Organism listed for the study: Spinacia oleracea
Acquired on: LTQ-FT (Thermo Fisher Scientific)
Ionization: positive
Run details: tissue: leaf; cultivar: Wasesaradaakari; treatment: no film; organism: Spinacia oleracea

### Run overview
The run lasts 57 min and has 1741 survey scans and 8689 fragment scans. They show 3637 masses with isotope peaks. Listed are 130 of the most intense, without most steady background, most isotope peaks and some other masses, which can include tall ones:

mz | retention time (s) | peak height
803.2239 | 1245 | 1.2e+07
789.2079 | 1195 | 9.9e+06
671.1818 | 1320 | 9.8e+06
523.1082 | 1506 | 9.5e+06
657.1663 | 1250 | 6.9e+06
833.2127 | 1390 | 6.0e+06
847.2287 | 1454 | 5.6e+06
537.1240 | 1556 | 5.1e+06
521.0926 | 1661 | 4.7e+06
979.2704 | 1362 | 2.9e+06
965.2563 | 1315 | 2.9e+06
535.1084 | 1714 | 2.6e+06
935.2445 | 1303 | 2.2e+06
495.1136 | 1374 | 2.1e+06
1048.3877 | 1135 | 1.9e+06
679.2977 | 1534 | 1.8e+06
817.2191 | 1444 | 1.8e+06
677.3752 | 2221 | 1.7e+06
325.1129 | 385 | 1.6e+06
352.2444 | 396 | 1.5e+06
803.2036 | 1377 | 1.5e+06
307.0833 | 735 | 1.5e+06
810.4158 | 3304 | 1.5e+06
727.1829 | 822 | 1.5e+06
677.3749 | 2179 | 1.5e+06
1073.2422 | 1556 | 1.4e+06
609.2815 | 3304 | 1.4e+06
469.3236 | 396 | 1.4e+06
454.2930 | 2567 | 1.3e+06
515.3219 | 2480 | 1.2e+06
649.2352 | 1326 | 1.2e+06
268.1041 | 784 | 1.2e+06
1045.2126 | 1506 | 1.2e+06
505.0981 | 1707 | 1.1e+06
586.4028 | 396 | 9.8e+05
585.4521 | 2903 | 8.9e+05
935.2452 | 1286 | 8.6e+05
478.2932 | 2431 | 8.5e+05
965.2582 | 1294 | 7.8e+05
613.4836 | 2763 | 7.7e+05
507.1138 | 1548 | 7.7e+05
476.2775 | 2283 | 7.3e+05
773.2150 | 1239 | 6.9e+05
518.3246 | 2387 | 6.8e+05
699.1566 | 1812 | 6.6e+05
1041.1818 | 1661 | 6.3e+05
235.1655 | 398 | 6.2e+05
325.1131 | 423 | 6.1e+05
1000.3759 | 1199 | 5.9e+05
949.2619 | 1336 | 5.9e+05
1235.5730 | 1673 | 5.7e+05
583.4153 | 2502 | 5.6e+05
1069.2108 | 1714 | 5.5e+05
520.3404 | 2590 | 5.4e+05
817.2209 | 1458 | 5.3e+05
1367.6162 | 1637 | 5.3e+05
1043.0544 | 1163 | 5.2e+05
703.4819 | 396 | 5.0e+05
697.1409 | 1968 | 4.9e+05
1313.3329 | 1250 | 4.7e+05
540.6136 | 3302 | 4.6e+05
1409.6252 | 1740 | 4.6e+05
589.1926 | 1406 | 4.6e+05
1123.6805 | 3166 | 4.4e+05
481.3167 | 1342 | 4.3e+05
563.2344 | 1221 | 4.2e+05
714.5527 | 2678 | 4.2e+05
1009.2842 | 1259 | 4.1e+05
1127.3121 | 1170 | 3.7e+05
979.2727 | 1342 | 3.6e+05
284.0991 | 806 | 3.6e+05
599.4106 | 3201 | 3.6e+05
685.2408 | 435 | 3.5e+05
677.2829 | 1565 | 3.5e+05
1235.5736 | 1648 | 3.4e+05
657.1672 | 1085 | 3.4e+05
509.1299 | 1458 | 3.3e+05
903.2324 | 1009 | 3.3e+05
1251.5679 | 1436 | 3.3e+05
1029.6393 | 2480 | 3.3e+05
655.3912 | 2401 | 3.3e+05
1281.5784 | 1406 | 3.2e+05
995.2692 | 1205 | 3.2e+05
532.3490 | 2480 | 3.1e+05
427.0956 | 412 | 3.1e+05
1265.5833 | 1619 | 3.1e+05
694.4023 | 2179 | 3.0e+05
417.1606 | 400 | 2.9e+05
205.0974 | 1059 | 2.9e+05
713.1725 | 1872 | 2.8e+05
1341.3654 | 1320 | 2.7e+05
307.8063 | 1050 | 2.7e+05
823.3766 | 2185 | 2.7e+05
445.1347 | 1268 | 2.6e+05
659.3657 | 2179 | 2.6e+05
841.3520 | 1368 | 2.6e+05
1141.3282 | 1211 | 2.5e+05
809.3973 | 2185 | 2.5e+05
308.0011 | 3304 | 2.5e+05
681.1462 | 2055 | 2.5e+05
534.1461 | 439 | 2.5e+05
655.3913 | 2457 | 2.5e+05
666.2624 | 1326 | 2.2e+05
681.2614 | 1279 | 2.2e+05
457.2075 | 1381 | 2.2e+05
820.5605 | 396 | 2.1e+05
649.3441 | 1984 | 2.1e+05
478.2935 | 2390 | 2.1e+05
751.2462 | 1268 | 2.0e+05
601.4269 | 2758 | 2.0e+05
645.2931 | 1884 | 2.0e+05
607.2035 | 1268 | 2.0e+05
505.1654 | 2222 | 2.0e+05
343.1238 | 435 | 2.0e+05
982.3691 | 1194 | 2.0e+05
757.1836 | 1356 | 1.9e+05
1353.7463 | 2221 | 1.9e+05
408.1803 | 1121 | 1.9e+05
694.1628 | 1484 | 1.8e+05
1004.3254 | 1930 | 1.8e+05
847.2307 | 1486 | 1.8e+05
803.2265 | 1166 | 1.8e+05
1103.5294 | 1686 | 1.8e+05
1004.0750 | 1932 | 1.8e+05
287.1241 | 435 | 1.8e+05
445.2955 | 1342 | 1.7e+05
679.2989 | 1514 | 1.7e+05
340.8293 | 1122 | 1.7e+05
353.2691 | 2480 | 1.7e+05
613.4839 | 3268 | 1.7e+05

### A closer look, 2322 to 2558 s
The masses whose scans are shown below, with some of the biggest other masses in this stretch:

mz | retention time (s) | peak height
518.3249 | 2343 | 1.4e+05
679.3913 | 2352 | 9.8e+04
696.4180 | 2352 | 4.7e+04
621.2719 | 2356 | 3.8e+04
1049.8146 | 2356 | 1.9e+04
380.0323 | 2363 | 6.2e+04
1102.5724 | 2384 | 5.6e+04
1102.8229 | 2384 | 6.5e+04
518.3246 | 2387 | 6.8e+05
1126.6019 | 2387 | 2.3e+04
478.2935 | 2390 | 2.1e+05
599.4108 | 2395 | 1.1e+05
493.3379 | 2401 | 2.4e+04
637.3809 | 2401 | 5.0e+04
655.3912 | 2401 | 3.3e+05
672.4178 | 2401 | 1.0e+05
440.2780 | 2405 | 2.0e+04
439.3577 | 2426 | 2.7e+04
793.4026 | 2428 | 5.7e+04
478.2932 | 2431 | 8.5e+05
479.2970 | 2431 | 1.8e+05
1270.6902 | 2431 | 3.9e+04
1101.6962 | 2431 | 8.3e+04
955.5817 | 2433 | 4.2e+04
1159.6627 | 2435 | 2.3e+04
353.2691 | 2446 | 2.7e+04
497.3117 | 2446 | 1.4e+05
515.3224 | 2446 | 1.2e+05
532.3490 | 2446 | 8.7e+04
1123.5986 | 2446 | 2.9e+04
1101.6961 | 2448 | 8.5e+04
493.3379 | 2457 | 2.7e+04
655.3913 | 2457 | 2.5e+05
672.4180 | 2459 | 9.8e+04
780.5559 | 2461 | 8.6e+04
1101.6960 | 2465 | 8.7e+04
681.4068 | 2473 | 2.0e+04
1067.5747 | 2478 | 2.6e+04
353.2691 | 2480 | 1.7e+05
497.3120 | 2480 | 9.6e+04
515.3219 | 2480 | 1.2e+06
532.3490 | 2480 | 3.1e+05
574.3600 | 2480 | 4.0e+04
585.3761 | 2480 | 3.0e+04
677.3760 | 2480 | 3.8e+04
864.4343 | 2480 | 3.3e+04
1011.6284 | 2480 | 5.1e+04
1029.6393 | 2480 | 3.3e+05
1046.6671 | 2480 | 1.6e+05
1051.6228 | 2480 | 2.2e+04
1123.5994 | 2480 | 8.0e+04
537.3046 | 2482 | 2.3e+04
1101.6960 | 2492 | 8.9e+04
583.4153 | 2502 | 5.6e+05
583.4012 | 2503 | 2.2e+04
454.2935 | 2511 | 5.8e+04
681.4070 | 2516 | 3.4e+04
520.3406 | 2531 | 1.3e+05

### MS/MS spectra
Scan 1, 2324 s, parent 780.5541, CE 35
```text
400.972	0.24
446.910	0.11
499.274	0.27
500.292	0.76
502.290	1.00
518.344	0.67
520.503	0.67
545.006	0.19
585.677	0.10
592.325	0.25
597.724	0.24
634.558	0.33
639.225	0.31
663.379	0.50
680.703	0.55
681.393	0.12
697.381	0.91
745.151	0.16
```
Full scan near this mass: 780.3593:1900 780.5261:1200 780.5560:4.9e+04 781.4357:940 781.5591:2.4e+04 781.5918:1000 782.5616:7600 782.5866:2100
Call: Tentatively the lipid PC 36:5 (C44H79NO8P, [M]+).

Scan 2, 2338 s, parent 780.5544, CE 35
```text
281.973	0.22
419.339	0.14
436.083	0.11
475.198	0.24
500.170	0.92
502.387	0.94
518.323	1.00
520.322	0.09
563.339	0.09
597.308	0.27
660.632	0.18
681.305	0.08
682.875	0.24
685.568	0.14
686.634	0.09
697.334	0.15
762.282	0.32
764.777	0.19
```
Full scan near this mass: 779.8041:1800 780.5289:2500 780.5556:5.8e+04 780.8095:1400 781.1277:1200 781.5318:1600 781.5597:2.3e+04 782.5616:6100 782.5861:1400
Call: Tentatively the lipid PC 36:5 (C44H79NO8P, [M]+). Much of the strong signal is not assigned to this ion.

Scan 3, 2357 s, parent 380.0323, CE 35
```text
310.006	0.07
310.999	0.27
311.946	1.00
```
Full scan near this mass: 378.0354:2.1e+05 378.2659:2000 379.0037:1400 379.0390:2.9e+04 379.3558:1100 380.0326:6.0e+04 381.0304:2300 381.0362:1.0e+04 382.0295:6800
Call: Likely inorganic or metal-containing ion. This scan alone may not settle the call.

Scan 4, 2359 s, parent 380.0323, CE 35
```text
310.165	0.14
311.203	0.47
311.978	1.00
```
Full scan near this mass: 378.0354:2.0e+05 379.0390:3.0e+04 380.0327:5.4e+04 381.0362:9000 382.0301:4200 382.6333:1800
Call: Likely inorganic or metal-containing ion. This scan alone may not settle the call.

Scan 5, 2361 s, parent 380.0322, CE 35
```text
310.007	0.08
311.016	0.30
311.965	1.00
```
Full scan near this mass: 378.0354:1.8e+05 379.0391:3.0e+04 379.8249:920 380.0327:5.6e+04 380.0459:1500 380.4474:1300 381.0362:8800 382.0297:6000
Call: Likely inorganic or metal-containing ion. This scan alone may not settle the call.

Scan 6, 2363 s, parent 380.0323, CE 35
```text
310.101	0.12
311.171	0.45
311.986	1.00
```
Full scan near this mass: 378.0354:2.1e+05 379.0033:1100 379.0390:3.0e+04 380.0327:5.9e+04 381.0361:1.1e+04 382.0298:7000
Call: Likely inorganic or metal-containing ion. This scan alone may not settle the call.

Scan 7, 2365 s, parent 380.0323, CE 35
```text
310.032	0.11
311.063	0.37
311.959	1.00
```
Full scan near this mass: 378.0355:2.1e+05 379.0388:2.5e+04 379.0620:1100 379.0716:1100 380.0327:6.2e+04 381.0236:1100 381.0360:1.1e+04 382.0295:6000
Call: Likely inorganic or metal-containing ion. This scan alone may not settle the call.

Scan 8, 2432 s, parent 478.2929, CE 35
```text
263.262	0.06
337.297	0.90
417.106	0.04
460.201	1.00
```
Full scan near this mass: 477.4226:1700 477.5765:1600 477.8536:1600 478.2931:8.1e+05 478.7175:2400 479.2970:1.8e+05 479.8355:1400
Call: Ion formula probably C23H45NO7P+. This scan alone may not settle the call. Much of the strong signal is not assigned to this ion.

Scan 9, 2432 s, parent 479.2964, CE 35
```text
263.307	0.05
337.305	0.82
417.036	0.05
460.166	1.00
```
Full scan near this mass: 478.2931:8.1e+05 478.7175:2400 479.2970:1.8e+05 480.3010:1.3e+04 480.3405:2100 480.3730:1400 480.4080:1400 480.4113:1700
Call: Ion formula probably C23H45NO7P+. The selected precursor is its M+1 isotope peak.

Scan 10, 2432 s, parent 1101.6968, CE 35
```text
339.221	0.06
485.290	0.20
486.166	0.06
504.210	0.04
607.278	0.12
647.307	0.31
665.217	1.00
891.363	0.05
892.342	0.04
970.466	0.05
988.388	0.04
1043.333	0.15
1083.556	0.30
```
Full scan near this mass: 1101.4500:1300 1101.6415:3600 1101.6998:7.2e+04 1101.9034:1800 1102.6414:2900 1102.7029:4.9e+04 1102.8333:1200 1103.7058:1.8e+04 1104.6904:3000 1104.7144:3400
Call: Tentatively Aureobasidin A, CCC(C)C1NC(=O)C2CCCN2C(=O)C(Cc2ccccc2)N(C)C(=O)C(Cc2ccccc2)NC(=O)C(C(C)C)N(C)C(=O)C(C(C)CC)OC(=O)C(C(C)(C)O)N(C)C(=O)C(CC(C)C)NC(=O)C(C(C)C)N(C)C1=O or a related isomer (C60H92N8O11, [M+H]+).
Annotated peaks:
665.217 = C31H33N6O11+

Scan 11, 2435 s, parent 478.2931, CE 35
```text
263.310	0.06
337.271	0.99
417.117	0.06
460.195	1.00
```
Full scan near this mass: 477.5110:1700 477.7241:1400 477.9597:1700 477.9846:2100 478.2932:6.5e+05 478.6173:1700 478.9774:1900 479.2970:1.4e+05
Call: Ion formula probably C23H45NO7P+. Much of the strong signal is not assigned to this ion.

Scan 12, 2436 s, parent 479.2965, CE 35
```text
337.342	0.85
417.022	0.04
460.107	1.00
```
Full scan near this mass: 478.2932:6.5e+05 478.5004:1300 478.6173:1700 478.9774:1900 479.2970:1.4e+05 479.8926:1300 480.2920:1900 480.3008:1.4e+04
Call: Ion formula probably C23H45NO7P+. The selected precursor is its M+1 isotope peak.

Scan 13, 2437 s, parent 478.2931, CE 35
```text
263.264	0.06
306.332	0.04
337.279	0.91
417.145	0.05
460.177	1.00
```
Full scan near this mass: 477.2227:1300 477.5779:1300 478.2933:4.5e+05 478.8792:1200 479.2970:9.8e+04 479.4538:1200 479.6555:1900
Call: Ion formula probably C23H45NO7P+. This scan alone may not settle the call. Much of the strong signal is not assigned to this ion.

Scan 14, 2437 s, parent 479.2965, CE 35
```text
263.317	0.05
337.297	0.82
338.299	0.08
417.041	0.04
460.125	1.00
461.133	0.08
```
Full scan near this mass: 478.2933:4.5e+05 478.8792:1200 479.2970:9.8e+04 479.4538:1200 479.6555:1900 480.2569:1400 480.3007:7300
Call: Ion formula probably C23H45NO7P+. The selected precursor is its M+1 isotope peak.

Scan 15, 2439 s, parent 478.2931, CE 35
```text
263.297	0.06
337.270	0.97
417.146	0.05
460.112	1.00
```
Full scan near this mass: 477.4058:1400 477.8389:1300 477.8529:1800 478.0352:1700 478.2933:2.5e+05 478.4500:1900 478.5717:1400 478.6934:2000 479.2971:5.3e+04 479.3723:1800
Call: Ion formula probably C23H45NO7P+. This scan alone may not settle the call. Much of the strong signal is not assigned to this ion.

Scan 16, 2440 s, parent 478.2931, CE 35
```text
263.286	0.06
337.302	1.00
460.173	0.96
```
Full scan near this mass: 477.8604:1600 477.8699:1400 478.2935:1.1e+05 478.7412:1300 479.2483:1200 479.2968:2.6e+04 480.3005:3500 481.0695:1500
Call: Ion formula probably C23H45NO7P+. This scan alone may not settle the call.

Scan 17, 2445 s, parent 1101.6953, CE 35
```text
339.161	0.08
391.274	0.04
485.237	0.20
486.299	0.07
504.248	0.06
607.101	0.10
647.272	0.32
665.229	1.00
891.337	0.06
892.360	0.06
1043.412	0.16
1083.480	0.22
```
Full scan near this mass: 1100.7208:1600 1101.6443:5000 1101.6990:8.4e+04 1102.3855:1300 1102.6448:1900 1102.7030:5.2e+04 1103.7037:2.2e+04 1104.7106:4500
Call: Tentatively Aureobasidin A, CCC(C)C1NC(=O)C2CCCN2C(=O)C(Cc2ccccc2)N(C)C(=O)C(Cc2ccccc2)NC(=O)C(C(C)C)N(C)C(=O)C(C(C)CC)OC(=O)C(C(C)(C)O)N(C)C(=O)C(CC(C)C)NC(=O)C(C(C)C)N(C)C1=O or a related isomer (C60H92N8O11, [M+H]+).
Annotated peaks:
665.229 = C30H33N8O10+

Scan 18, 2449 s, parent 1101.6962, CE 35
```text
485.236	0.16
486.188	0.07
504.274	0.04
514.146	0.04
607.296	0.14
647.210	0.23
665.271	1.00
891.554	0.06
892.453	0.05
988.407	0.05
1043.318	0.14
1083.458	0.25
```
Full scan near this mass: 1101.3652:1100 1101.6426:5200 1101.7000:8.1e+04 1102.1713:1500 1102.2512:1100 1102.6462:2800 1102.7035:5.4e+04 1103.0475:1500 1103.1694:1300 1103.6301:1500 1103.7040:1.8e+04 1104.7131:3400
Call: Tentatively Aureobasidin A, CCC(C)C1NC(=O)C2CCCN2C(=O)C(Cc2ccccc2)N(C)C(=O)C(Cc2ccccc2)NC(=O)C(C(C)C)N(C)C(=O)C(C(C)CC)OC(=O)C(C(C)(C)O)N(C)C(=O)C(CC(C)C)NC(=O)C(C(C)C)N(C)C1=O or a related isomer (C60H92N8O11, [M+H]+).
Annotated peaks:
647.210 = C31H31N6O10+
Chance of each structure for C60H92N8O11 [M+H]+:
Aureobasidin A, CCC(C)C1NC(=O)C2CCCN2C(=O)C(Cc2ccccc2)N(C)C(=O)C(Cc2ccccc2)NC(=O)C(C(C)C)N(C)C(=O)C(C(C)CC)OC(=O)C(C(C)(C)O)N(C)C(=O)C(CC(C)C)NC(=O)C(C(C)C)N(C)C1=O (0.32)
CCC(C)C1OC(=O)C(C(C)(C)O)N(C)C(=O)C(CC(C)C)NC(=O)C(C(C)C)N(C)C(=O)C(CC(C)C)NC(=O)C2CCCN2C(=O)C(Cc2ccccc2)N(C)C(=O)C(Cc2ccccc2)NC(=O)C(C(C)C)N(C)C1=O (0.04)
not listed (0.64)

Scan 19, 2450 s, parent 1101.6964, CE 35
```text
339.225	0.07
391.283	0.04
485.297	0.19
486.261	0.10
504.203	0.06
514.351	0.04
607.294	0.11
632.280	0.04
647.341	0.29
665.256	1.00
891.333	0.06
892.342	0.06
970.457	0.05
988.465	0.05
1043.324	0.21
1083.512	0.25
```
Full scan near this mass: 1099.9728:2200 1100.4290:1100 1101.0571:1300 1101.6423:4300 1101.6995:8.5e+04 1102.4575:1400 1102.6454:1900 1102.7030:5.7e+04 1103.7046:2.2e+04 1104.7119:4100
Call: Tentatively Aureobasidin A, CCC(C)C1NC(=O)C2CCCN2C(=O)C(Cc2ccccc2)N(C)C(=O)C(Cc2ccccc2)NC(=O)C(C(C)C)N(C)C(=O)C(C(C)CC)OC(=O)C(C(C)(C)O)N(C)C(=O)C(CC(C)C)NC(=O)C(C(C)C)N(C)C1=O or a related isomer (C60H92N8O11, [M+H]+).
Annotated peaks:
665.256 = C32H37N6O10+

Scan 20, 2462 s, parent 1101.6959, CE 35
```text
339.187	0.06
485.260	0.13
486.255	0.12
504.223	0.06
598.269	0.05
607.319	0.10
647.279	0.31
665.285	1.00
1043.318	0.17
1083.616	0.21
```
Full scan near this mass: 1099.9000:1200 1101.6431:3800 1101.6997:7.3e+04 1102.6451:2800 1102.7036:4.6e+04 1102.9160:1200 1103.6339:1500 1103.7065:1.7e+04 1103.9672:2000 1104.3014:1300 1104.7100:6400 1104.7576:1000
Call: Tentatively Aureobasidin A, CCC(C)C1NC(=O)C2CCCN2C(=O)C(Cc2ccccc2)N(C)C(=O)C(Cc2ccccc2)NC(=O)C(C(C)C)N(C)C(=O)C(C(C)CC)OC(=O)C(C(C)(C)O)N(C)C(=O)C(CC(C)C)NC(=O)C(C(C)C)N(C)C1=O or a related isomer (C60H92N8O11, [M+H]+).
Chance of each structure for C60H92N8O11 [M+H]+:
Aureobasidin A, CCC(C)C1NC(=O)C2CCCN2C(=O)C(Cc2ccccc2)N(C)C(=O)C(Cc2ccccc2)NC(=O)C(C(C)C)N(C)C(=O)C(C(C)CC)OC(=O)C(C(C)(C)O)N(C)C(=O)C(CC(C)C)NC(=O)C(C(C)C)N(C)C1=O (0.32)
not listed (0.68)

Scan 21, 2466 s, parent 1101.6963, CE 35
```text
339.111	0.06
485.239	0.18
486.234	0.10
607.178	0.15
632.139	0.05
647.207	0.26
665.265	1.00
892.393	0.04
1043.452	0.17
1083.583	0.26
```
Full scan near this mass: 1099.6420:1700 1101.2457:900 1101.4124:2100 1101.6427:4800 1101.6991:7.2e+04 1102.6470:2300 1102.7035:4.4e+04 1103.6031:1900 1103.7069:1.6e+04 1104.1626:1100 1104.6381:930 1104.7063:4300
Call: Tentatively Aureobasidin A, CCC(C)C1NC(=O)C2CCCN2C(=O)C(Cc2ccccc2)N(C)C(=O)C(Cc2ccccc2)NC(=O)C(C(C)C)N(C)C(=O)C(C(C)CC)OC(=O)C(C(C)(C)O)N(C)C(=O)C(CC(C)C)NC(=O)C(C(C)C)N(C)C1=O or a related isomer (C60H92N8O11, [M+H]+).
Annotated peaks:
647.207 = C31H31N6O10+
607.178 = C28H27N6O10+
Chance of each structure for C60H92N8O11 [M+H]+:
Aureobasidin A, CCC(C)C1NC(=O)C2CCCN2C(=O)C(Cc2ccccc2)N(C)C(=O)C(Cc2ccccc2)NC(=O)C(C(C)C)N(C)C(=O)C(C(C)CC)OC(=O)C(C(C)(C)O)N(C)C(=O)C(CC(C)C)NC(=O)C(C(C)C)N(C)C1=O (0.32)
not listed (0.68)

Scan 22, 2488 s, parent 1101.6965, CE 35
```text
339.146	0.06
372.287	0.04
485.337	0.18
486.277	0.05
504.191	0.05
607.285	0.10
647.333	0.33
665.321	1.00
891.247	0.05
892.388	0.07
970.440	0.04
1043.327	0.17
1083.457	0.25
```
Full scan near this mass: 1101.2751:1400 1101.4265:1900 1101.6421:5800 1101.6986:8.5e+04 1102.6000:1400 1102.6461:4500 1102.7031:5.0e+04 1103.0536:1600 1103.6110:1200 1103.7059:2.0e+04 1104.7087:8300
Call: Tentatively Aureobasidin A, CCC(C)C1NC(=O)C2CCCN2C(=O)C(Cc2ccccc2)N(C)C(=O)C(Cc2ccccc2)NC(=O)C(C(C)C)N(C)C(=O)C(C(C)CC)OC(=O)C(C(C)(C)O)N(C)C(=O)C(CC(C)C)NC(=O)C(C(C)C)N(C)C1=O or a related isomer (C60H92N8O11, [M+H]+).

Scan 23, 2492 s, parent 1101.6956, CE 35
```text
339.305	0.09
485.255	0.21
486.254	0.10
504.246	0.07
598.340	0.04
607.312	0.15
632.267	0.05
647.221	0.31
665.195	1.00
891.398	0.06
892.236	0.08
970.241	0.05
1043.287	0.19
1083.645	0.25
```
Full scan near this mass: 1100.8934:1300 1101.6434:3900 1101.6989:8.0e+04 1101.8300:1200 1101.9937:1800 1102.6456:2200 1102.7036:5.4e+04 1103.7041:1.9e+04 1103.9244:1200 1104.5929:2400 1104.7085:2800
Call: Tentatively Aureobasidin A, CCC(C)C1NC(=O)C2CCCN2C(=O)C(Cc2ccccc2)N(C)C(=O)C(Cc2ccccc2)NC(=O)C(C(C)C)N(C)C(=O)C(C(C)CC)OC(=O)C(C(C)(C)O)N(C)C(=O)C(CC(C)C)NC(=O)C(C(C)C)N(C)C1=O or a related isomer (C60H92N8O11, [M+H]+).
Annotated peaks:
665.195 = C29H29N8O11+
339.305 = C25H39+

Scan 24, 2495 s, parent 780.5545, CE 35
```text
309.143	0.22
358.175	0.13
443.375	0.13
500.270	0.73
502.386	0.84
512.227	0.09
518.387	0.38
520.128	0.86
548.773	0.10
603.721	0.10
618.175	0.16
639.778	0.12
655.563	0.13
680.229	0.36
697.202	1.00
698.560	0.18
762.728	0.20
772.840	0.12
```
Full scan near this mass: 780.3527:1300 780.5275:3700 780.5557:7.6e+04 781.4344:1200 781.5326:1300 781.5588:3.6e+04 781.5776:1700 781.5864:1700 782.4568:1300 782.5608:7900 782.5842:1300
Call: Ion formula probably C44H79NO8P+. Much of the strong signal is not assigned to this ion.

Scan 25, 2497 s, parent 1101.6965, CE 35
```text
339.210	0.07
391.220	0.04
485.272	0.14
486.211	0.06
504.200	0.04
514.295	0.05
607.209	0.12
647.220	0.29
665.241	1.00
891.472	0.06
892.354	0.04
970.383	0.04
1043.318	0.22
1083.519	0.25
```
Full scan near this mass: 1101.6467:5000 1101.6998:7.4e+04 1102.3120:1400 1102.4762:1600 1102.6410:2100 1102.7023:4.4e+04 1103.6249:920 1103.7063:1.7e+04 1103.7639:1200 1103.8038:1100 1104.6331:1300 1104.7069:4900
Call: Tentatively Aureobasidin A, CCC(C)C1NC(=O)C2CCCN2C(=O)C(Cc2ccccc2)N(C)C(=O)C(Cc2ccccc2)NC(=O)C(C(C)C)N(C)C(=O)C(C(C)CC)OC(=O)C(C(C)(C)O)N(C)C(=O)C(CC(C)C)NC(=O)C(C(C)C)N(C)C1=O or a related isomer (C60H92N8O11, [M+H]+).
Annotated peaks:
665.241 = C33H37N4O11+

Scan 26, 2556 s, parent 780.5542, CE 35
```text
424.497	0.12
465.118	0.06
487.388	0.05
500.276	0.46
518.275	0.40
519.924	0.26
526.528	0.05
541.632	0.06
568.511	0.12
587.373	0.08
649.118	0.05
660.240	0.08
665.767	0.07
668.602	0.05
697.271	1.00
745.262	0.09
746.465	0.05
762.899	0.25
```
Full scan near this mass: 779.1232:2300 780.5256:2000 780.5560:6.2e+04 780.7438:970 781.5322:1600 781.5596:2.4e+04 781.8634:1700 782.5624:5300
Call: Ion formula probably C44H79NO8P+. Much of the strong signal is not assigned to this ion.

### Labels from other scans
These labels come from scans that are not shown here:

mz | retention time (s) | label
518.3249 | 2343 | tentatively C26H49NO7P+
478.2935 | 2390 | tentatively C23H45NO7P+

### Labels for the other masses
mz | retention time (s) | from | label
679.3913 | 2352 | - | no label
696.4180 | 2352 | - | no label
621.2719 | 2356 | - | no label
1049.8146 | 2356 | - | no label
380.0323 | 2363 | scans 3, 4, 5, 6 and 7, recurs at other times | probably an inorganic or metal-containing ion (perhaps background, or a peak's tail)
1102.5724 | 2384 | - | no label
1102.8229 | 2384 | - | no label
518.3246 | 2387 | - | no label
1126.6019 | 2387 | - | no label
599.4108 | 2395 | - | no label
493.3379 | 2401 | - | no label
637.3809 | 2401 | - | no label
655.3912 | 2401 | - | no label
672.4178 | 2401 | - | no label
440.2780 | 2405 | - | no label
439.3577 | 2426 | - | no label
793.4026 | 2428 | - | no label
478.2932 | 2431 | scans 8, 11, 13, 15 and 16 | tentatively C23H45NO7P+ (the spectrum may be mixed)
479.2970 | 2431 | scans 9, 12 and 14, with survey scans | probably an isotope peak of 478.2932
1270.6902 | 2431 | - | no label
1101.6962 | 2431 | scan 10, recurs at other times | tentatively Aureobasidin A or an isomer, C60H92N8O11 [M+H]+ (perhaps background, or a peak's tail)
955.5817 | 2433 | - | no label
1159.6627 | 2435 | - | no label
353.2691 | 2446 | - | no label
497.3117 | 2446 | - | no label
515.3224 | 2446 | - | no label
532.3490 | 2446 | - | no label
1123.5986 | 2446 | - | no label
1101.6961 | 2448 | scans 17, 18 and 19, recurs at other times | tentatively Aureobasidin A or an isomer, C60H92N8O11 [M+H]+ (perhaps background, or a peak's tail)
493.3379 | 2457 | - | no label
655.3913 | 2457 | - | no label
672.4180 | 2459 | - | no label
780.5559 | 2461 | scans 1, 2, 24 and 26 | tentatively PC 36:5, C44H79NO8P [M]+
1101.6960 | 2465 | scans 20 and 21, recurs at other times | tentatively Aureobasidin A or an isomer, C60H92N8O11 [M+H]+ (perhaps background, or a peak's tail)
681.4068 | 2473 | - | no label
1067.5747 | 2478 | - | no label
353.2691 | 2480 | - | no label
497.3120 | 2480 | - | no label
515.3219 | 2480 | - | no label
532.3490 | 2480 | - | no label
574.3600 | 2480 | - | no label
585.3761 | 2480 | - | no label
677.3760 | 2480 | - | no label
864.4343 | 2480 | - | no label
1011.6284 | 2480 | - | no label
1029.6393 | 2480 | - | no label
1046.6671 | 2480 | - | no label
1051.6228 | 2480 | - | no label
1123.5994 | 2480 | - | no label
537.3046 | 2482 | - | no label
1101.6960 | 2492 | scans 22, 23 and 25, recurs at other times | tentatively Aureobasidin A or an isomer, C60H92N8O11 [M+H]+ (perhaps background, or a peak's tail)
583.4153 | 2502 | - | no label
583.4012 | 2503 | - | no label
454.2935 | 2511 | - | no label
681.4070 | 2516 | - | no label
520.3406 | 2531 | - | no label